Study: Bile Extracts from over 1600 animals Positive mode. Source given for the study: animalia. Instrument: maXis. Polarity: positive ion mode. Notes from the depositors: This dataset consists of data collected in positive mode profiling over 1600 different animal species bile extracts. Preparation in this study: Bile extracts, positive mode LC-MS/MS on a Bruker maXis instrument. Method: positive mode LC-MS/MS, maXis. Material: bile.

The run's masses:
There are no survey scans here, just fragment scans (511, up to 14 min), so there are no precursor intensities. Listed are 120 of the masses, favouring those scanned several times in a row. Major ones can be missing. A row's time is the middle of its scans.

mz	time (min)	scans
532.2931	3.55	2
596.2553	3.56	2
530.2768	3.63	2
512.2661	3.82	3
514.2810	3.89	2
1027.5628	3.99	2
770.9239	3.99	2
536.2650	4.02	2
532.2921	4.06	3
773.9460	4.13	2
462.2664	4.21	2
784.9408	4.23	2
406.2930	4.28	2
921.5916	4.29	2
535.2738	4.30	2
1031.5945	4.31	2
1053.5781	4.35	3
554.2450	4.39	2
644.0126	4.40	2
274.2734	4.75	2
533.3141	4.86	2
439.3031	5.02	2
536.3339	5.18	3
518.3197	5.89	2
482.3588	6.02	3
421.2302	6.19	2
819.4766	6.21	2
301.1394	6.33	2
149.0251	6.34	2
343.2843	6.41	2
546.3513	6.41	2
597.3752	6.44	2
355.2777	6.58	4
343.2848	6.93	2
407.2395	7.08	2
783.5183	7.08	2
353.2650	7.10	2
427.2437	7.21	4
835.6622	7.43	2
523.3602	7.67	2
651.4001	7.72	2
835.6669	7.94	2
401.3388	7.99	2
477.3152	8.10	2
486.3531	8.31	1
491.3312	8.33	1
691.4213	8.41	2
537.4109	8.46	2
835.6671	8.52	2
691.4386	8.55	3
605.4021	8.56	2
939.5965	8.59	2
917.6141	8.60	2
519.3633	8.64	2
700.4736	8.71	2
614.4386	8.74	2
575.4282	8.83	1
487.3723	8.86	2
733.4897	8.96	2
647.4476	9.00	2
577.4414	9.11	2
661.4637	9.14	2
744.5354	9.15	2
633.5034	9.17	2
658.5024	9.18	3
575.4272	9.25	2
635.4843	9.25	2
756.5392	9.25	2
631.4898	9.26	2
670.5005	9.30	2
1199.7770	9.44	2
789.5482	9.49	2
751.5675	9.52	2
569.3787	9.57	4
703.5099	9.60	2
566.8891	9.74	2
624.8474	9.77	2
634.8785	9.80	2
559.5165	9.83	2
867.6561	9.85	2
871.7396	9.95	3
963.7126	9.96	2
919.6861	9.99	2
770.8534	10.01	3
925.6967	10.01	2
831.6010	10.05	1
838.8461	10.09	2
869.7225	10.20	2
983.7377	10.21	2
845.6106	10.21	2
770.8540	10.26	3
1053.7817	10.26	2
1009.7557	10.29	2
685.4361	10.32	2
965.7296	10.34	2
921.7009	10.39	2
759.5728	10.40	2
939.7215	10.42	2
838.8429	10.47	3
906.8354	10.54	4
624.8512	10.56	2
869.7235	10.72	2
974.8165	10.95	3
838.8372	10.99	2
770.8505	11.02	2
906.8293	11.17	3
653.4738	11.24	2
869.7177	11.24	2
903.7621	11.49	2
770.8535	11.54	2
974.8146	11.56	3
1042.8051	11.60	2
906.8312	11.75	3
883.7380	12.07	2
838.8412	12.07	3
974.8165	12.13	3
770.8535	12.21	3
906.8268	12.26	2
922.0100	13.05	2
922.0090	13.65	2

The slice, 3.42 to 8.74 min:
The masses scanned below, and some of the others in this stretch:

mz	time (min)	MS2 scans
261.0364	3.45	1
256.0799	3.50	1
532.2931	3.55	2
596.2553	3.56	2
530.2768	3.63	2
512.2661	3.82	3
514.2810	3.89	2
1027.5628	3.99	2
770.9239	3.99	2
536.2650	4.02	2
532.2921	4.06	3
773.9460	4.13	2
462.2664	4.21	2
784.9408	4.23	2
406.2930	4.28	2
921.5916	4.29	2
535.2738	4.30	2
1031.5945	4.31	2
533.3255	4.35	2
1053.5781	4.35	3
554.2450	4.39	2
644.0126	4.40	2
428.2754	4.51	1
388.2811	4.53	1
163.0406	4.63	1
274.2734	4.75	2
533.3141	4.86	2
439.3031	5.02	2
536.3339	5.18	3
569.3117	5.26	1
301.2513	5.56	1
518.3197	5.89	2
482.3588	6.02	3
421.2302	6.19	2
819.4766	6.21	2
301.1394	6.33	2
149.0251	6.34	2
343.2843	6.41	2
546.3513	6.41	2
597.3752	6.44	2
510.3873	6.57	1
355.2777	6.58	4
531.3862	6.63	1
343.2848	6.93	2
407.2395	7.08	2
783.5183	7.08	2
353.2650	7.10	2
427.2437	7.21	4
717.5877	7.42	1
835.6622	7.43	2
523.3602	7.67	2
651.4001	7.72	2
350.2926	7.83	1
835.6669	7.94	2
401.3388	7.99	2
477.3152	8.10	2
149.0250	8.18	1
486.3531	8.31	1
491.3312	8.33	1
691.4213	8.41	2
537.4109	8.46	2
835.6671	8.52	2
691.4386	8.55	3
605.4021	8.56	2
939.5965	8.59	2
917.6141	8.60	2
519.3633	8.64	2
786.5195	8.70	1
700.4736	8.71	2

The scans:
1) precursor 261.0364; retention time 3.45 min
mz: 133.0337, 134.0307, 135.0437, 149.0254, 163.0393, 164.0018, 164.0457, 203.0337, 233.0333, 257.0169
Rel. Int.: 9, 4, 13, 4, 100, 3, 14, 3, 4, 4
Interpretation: Likely formula C11H10O6 ([M+Na]+, ion C11H10NaO6+). Class: Benzene and substituted derivatives. Another ion of the same compound would help confirm this.
Fragment ions:
- 163.0393 C9H7O3+ (C2H3NaO3 lost)
- 135.0437 C8H7O2+

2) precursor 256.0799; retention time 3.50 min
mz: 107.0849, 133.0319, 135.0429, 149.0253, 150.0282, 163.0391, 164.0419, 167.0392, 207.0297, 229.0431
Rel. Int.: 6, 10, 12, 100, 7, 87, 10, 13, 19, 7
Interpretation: Comes out with scan 1, and the two masses fit one molecule, C11H10O6, as [M+Na]+ there and [M+NH4]+ here. So this ion is probably C11H14NO6+.
Fragment ions:
- 207.0297 C10H7O5+
- 163.0391 C9H7O3+ (C2H7NO3 lost)
- 135.0429 C8H7O2+
- 107.0849 C8H11+

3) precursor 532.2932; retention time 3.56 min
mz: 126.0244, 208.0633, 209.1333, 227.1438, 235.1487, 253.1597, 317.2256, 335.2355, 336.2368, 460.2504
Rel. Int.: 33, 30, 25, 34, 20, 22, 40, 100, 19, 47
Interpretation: Likely formula C26H45NO8S ([M+H]+, ion C26H46NO8S+). Class: Steroids and steroid derivatives.
Fragment ions:
- 460.2504 C26H38NO4S+
- 335.2355 C24H31O+
- 317.2256 C24H29+
- 235.1487 C18H19+
- 227.1438 C16H19O+
- 209.1333 C16H17+
- 208.0633 C7H14NO4S+
Candidates for C26H45NO8S [M+H]+, with the chance of each:
- CC(CCC(=O)NCCS(=O)(=O)O)C1CCC2(O)C3C(O)CC4CC(O)CC(O)C4(C)C3CCC12C: 4%
- CC(CCC(=O)NCCS(=O)(=O)O)C1CCC2C3C(O)C(O)C4CC(O)CCC4(C)C3CC(O)C12C (in silico): 3%
- CC(CCC(=O)NCCS(=O)(=O)O)C1CCC2C3C(O)CC4CC(O)CC(O)C4(C)C3CC(O)C12C (in silico): 3%
- not listed: 90%

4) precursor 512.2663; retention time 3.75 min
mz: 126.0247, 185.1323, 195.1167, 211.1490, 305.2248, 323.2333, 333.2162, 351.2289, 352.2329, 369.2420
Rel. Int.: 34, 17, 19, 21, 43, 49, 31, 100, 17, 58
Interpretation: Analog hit: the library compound | CC(CCC(=O)NCCS(=O)(=O)O)C1CCC2C3C(=O)CC4CC(=O)CCC4(C)C3CC(=O)C12C | [M+H]+ | delta +2.0157 | +H2. So [M+H]+ of C26H41NO7S. The scaffold is a hypothesis.
Fragment ions:
- 351.2289 C24H31O2+
- 305.2248 C23H29+
- 211.1490 C16H19+
- 195.1167 C15H15+
- 185.1323 C14H17+

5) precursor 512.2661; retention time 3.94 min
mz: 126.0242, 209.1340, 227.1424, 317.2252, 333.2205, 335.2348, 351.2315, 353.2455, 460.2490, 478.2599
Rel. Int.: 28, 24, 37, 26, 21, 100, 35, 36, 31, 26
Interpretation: Level 3: related to the [M+H]+ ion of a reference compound, CC(CCC(=O)NCCS(=O)(=O)O)C1CCC2C3C(O)CC4CC(=O)CCC4(C)C3CC(O)C12C, with -H2 (-2.0157 Da). So [M+H]+ of C26H41NO7S. Most simply two fewer hydrogens (one more ring or double bond), position undetermined. Treat the relationship as a lead only.
Fragment ions:
- 353.2455 C24H33O2+
- 335.2348 C24H31O+
- 333.2205 C24H29O+
- 317.2252 C24H29+
- 227.1424 C16H19O+

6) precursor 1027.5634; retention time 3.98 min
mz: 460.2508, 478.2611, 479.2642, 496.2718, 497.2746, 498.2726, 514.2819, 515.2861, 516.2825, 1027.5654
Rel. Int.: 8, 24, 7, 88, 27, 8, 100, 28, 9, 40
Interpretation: The ion is C52H87N2O14S2+. Class: Steroids and steroid derivatives.

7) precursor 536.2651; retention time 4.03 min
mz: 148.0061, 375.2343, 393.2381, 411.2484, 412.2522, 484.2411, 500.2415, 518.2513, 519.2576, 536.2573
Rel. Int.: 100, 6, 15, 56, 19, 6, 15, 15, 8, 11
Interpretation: The ion is C26H43NNaO7S+. Class: Steroids and steroid derivatives.
Fragment ions:
- 518.2513 C26H41NNaO6S+ (H2O lost)
- 484.2411 C24H38NO7S+ (C2H5Na lost)
- 411.2484 C24H36NaO4+
- 148.0061 C4H6NO3S+

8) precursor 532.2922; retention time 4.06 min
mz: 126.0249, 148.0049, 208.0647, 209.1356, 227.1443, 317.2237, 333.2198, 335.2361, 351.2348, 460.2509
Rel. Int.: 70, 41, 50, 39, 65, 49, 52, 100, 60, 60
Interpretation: Likely formula C26H45NO8S ([M+H]+, ion C26H46NO8S+). Class: Steroids and steroid derivatives.
Fragment ions:
- 460.2509 C26H38NO4S+
- 335.2361 C24H31O+
- 333.2198 C24H29O+
- 317.2237 C24H29+
- 209.1356 C13H21S+
- 208.0647 C7H14NO4S+
- 148.0049 C4H6NO3S+
Candidates for C26H45NO8S [M+H]+, with the chance of each:
- CC(CCC(=O)NCCS(=O)(=O)O)C1CCC2(O)C3C(O)CC4CC(O)CC(O)C4(C)C3CCC12C: 4%
- CC(CCC(=O)NCCS(=O)(=O)O)C1CCC2C3C(O)C(O)C4CC(O)CCC4(C)C3CC(O)C12C (in silico): 3%
- CC(CCC(=O)NCCS(=O)(=O)O)C1CCC2C3C(O)CC4CC(O)CC(O)C4(C)C3CC(O)C12C (in silico): 3%
- not listed: 90%

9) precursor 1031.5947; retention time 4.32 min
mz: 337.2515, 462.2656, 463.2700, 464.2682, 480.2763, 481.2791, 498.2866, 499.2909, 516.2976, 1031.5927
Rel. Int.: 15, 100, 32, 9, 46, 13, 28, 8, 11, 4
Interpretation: The ion is C52H91N2O14S2+. Class: Steroids and steroid derivatives.

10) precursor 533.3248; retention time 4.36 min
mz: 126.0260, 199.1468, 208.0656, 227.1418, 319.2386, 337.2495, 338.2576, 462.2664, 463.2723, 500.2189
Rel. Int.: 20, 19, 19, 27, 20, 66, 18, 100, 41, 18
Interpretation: Tentative: Taurocholic acid (C26H45NO7S, [M+NH4]+), CC(CCC(=O)NCCS(=O)(=O)O)C1CCC2C3C(O)CC4CC(O)CCC4(C)C3CC(O)C12C, or a close isomer. Class: Lipids and lipid-like molecules > Steroids and steroid derivatives.
Fragment ions:
- 462.2664 C26H40NO4S+
- 227.1418 C16H19O+
- 208.0656 C7H14NO4S+
- 199.1468 C15H19+

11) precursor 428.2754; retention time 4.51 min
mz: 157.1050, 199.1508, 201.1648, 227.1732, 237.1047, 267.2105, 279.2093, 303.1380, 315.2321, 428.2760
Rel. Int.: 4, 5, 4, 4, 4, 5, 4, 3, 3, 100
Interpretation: The ion is C26H38NO4+. A better scan would help confirm this.

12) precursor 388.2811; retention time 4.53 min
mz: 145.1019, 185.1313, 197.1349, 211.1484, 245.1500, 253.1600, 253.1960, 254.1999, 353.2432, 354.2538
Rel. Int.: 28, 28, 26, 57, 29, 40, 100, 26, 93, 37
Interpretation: Tentative composition C24H38NO3+. Another ion of the same compound would help confirm this.

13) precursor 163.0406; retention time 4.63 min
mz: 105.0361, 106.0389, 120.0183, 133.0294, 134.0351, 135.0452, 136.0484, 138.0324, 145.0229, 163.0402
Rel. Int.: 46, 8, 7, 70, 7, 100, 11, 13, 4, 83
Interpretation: Precursor loses CO to 135.0452, CH2O to 133.0294.

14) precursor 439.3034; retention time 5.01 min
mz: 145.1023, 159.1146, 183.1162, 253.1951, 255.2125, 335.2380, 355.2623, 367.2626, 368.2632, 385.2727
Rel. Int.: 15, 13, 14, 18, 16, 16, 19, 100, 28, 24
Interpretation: Level 3: related to the [M+H]+ ion of 3alpha,6beta,7beta,12alpha-Tetrahydroxy-5beta-cholan-24-oic Acid, CC(CCC(=O)O)C1CCC2C3C(O)C(O)C4CC(O)CCC4(C)C3CC(O)C12C, with +CH2 (+14.0157 Da). Formula C25H42O6, [M+H]+. The scaffold is a hypothesis.
Fragment ions:
- 385.2727 C25H37O3+ (3 H2O lost)
- 367.2626 C25H35O2+
- 355.2623 C24H35O2+
- 335.2380 C24H31O+
- 183.1162 C14H15+
- 145.1023 C11H13+

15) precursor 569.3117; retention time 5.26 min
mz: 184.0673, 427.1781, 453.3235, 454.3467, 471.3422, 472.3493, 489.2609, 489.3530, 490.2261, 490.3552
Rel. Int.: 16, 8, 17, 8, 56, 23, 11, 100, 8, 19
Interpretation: Tentative composition C28H50NaO8S+. Class: Steroids and steroid derivatives.
Fragment ions:
- 489.3530 C28H50NaO5+ (SO3 lost)
- 471.3422 C28H48NaO4+ (H2O4S lost)
- 427.1781 C19H32NaO7S+

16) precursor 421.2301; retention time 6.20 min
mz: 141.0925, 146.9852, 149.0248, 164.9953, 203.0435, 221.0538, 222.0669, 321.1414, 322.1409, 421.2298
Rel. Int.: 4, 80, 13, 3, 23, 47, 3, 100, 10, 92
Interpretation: The ion is C18H39NaO7P+. Class: Organic phosphoric acids and derivatives.
Fragment ions:
- 421.2298 C18H39NaO7P+ precursor
- 321.1414 C12H27NaO6P+
- 203.0435 C6H13NaO4P+
- 146.9852 C4H4O4P+
- 141.0925 C8H13O2+

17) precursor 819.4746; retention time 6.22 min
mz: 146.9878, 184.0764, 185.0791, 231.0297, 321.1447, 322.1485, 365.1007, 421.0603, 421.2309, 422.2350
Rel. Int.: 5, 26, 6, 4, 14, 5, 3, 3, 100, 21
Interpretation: The ion is C36H78NaO14P2+. Class: Organic phosphoric acids and derivatives.

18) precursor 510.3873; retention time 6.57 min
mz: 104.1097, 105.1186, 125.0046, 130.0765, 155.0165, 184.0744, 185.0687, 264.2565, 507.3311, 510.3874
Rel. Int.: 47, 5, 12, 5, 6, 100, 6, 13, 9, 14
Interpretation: Likely formula C26H56NO6P ([M+H]+, ion C26H57NO6P+). Class: Glycerophospholipids.

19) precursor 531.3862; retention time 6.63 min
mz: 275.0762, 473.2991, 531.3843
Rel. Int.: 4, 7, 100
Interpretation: Tentative composition C27H56NaO8+. Another ion of the same compound would help confirm this.

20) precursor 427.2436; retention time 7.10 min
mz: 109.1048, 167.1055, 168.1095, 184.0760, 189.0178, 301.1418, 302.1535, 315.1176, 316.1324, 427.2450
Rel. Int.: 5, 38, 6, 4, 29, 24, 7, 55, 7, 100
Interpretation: Likely formula C24H36O5 ([M+Na]+, ion C24H36NaO5+). Class: Benzene and substituted derivatives.
Fragment ions:
- 427.2450 C24H36NaO5+ precursor
- 315.1176 C16H20NaO5+
Candidates for C24H36O5 [M+Na]+, with the chance of each:
- CCCCC(CC)COC(=O)c1ccccc1C(=O)OCC(CC)CCC(C)=O (in silico): 8%
- 2-O-octanoyl 1-O-octyl benzene-1,2-dicarboxylate, CCCCCCCCOC(=O)c1ccccc1C(=O)OC(=O)CCCCCCC: 5%
- not listed: 87%

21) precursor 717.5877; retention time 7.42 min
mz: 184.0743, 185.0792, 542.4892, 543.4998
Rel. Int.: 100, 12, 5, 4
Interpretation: sphingomyelin; SM 35:1;O2; C40H81N2O6P; [M+H]+.

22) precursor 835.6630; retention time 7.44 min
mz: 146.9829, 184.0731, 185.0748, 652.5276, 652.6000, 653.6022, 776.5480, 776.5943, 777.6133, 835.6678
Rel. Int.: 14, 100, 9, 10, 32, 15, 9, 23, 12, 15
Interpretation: The ion is C47H93N2NaO6P+. Class: Sphingolipids.
Fragment ions:
- 835.6678 C47H93N2NaO6P+ precursor
- 777.6133 C45H87NaO6P+ (C2H6N2 lost)
- 776.5943 C44H84NNaO6P+ (C3H9N lost)

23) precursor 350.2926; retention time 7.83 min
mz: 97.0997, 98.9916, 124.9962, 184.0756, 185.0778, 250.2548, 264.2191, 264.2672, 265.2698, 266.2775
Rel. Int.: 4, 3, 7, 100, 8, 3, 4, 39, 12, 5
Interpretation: Candidate ion formulas, none certain: C18H40NO5+, score 0.18.

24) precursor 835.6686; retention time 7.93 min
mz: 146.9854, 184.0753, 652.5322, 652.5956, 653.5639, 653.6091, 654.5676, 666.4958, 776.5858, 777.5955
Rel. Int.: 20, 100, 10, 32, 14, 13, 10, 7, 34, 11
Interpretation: The ion is C47H93N2NaO6P+. Class: Sphingolipids.
Fragment ions:
- 777.5955 C43H83N2NaO6P+ (C4H10 lost)
- 776.5858 C44H84NNaO6P+ (C3H9N lost)
- 184.0753 C12H10NO+
- 146.9854 C4H4O4P+

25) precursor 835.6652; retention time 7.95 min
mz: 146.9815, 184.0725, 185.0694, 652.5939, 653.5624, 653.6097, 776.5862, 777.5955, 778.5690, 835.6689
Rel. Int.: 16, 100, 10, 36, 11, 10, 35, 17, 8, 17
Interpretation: The ion is C47H93N2NaO6P+. Class: Sphingolipids.
Fragment ions:
- 835.6689 C47H93N2NaO6P+ precursor
- 777.5955 C43H83N2NaO6P+ (C4H10 lost)
- 776.5862 C44H84NNaO6P+ (C3H9N lost)

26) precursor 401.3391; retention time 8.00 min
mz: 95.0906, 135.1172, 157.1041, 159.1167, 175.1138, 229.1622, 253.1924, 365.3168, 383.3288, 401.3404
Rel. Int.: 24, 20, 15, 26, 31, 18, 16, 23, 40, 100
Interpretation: The ion is C27H45O2+. Class: Steroids and steroid derivatives.
Fragment ions:
- 401.3404 C27H45O2+ precursor
- 383.3288 C27H43O+ (H2O lost)
- 365.3168 C27H41+ (2 H2O lost)
- 159.1167 C12H15+
- 135.1172 C10H15+
Candidates for C27H44O2 [M+H]+, with the chance of each:
- 7-Oxocholesterol, CC(C)CCCC(C)C1CCC2C3C(=O)C=C4CC(O)CCC4(C)C3CCC12C: 28%
- Calcidiol, C=C1CCC(O)CC1=CC=C1CCCC2(C)C1CCC2C(C)CCCC(C)(C)O: 12%
- CC(C)CCCC(C)C1C2OC2C2C3CC=C4CC(O)CCC4(C)C3CCC12C: 4%
- not listed: 56%

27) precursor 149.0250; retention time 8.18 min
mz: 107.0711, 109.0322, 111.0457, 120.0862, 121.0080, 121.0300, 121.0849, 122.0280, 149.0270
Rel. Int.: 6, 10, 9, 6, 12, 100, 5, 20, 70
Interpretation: Precursor loses CO to 121.0300. Candidate ion formulas, none certain: C5H9O3S+, score 0.23.

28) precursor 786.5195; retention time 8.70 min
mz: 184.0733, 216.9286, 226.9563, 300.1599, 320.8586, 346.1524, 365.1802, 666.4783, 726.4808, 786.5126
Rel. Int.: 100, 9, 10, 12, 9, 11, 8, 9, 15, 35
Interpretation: Tentatively the lipid PC 34:4;O2 (C42H76NO10P, [M+H]+). A better scan would help confirm this.
Fragment ions:
- 666.4783 C41H64NO6+
- 226.9563 C4H4O9P+
- 184.0733 C5H15NO4P+

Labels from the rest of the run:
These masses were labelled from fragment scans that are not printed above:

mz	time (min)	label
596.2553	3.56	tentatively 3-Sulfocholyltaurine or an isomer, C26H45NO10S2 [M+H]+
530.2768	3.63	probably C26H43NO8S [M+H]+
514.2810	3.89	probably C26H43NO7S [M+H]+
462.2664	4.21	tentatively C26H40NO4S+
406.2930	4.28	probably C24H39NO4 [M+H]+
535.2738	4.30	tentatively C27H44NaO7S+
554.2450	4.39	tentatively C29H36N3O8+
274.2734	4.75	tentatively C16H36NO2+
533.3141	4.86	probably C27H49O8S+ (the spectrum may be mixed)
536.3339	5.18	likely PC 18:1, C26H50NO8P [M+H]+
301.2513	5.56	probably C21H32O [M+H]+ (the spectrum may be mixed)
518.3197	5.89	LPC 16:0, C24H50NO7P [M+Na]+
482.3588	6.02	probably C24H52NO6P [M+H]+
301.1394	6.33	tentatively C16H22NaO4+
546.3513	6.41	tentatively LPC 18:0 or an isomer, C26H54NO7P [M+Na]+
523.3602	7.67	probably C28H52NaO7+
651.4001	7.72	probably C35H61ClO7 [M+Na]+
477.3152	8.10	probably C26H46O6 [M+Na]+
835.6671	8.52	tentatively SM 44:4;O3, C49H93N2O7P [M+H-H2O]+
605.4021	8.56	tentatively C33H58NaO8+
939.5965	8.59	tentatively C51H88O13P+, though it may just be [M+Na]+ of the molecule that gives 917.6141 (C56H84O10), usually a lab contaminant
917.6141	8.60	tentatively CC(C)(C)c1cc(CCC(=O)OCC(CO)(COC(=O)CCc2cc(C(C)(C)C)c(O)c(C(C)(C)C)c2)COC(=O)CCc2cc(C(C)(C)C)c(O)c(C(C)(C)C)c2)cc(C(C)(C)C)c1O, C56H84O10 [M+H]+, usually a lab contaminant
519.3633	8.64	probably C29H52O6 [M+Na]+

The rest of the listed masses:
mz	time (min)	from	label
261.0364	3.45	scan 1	probably C11H10O6 [M+Na]+
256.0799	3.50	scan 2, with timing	probably [M+NH4]+ of the molecule that gives 261.0364 (C11H10O6)
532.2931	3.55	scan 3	probably C26H45NO8S [M+H]+
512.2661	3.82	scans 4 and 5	probably C26H41NO7S [M+H]+
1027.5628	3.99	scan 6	C52H87N2O14S2+
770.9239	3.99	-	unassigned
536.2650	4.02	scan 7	C26H43NNaO7S+
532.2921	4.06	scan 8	probably C26H45NO8S [M+H]+
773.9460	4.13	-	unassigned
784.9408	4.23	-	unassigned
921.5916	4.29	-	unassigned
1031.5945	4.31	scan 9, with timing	probably [2M+H]+ of the molecule that gives 533.3255 (tentatively Taurocholic acid or an isomer)
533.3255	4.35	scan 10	tentatively Taurocholic acid or an isomer, C26H45NO7S [M+NH4]+
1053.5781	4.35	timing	probably [2M+Na]+ of the molecule that gives 533.3255 (tentatively Taurocholic acid or an isomer)
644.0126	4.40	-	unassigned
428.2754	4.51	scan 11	probably C26H38NO4+
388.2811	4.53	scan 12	tentatively C24H38NO3+
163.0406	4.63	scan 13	unassigned
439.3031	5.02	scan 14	probably C25H42O6 [M+H]+
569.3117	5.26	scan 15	tentatively C28H50NaO8S+
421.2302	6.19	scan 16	C18H39NaO7P+
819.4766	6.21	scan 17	C36H78NaO14P2+
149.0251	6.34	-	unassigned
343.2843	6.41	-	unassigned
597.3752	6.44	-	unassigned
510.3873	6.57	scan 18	probably C26H56NO6P [M+H]+
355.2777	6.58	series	probably an ethoxylated polymer, in a series with steps of C2H4O
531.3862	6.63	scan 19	tentatively C27H56NaO8+, in a PEG-type series, so probably a contaminant
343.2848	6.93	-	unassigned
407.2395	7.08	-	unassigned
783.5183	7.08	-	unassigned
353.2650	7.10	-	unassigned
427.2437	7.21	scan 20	probably C24H36O5 [M+Na]+
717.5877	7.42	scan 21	SM 35:1;O2, C40H81N2O6P [M+H]+
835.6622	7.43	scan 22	C47H93N2NaO6P+
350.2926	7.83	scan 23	unassigned
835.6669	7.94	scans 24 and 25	C47H93N2NaO6P+
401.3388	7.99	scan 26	C27H45O2+
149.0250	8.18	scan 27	unassigned
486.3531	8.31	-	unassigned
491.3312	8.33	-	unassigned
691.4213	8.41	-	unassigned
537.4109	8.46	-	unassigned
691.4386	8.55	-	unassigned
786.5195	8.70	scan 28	tentatively PC 34:4;O2, C42H76NO10P [M+H]+
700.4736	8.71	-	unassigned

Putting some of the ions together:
- At 3.45 min, 2 masses probably come from one molecule, C11H10O6: 261.0364 [M+Na]+ and 256.0799 [M+NH4]+.
- At 4.35 min, 3 masses probably come from one molecule, tentatively Taurocholic acid or an isomer (C26H45NO7S): 533.3255 [M+NH4]+, 1031.5945 [2M+H]+ and 1053.5781 [2M+Na]+.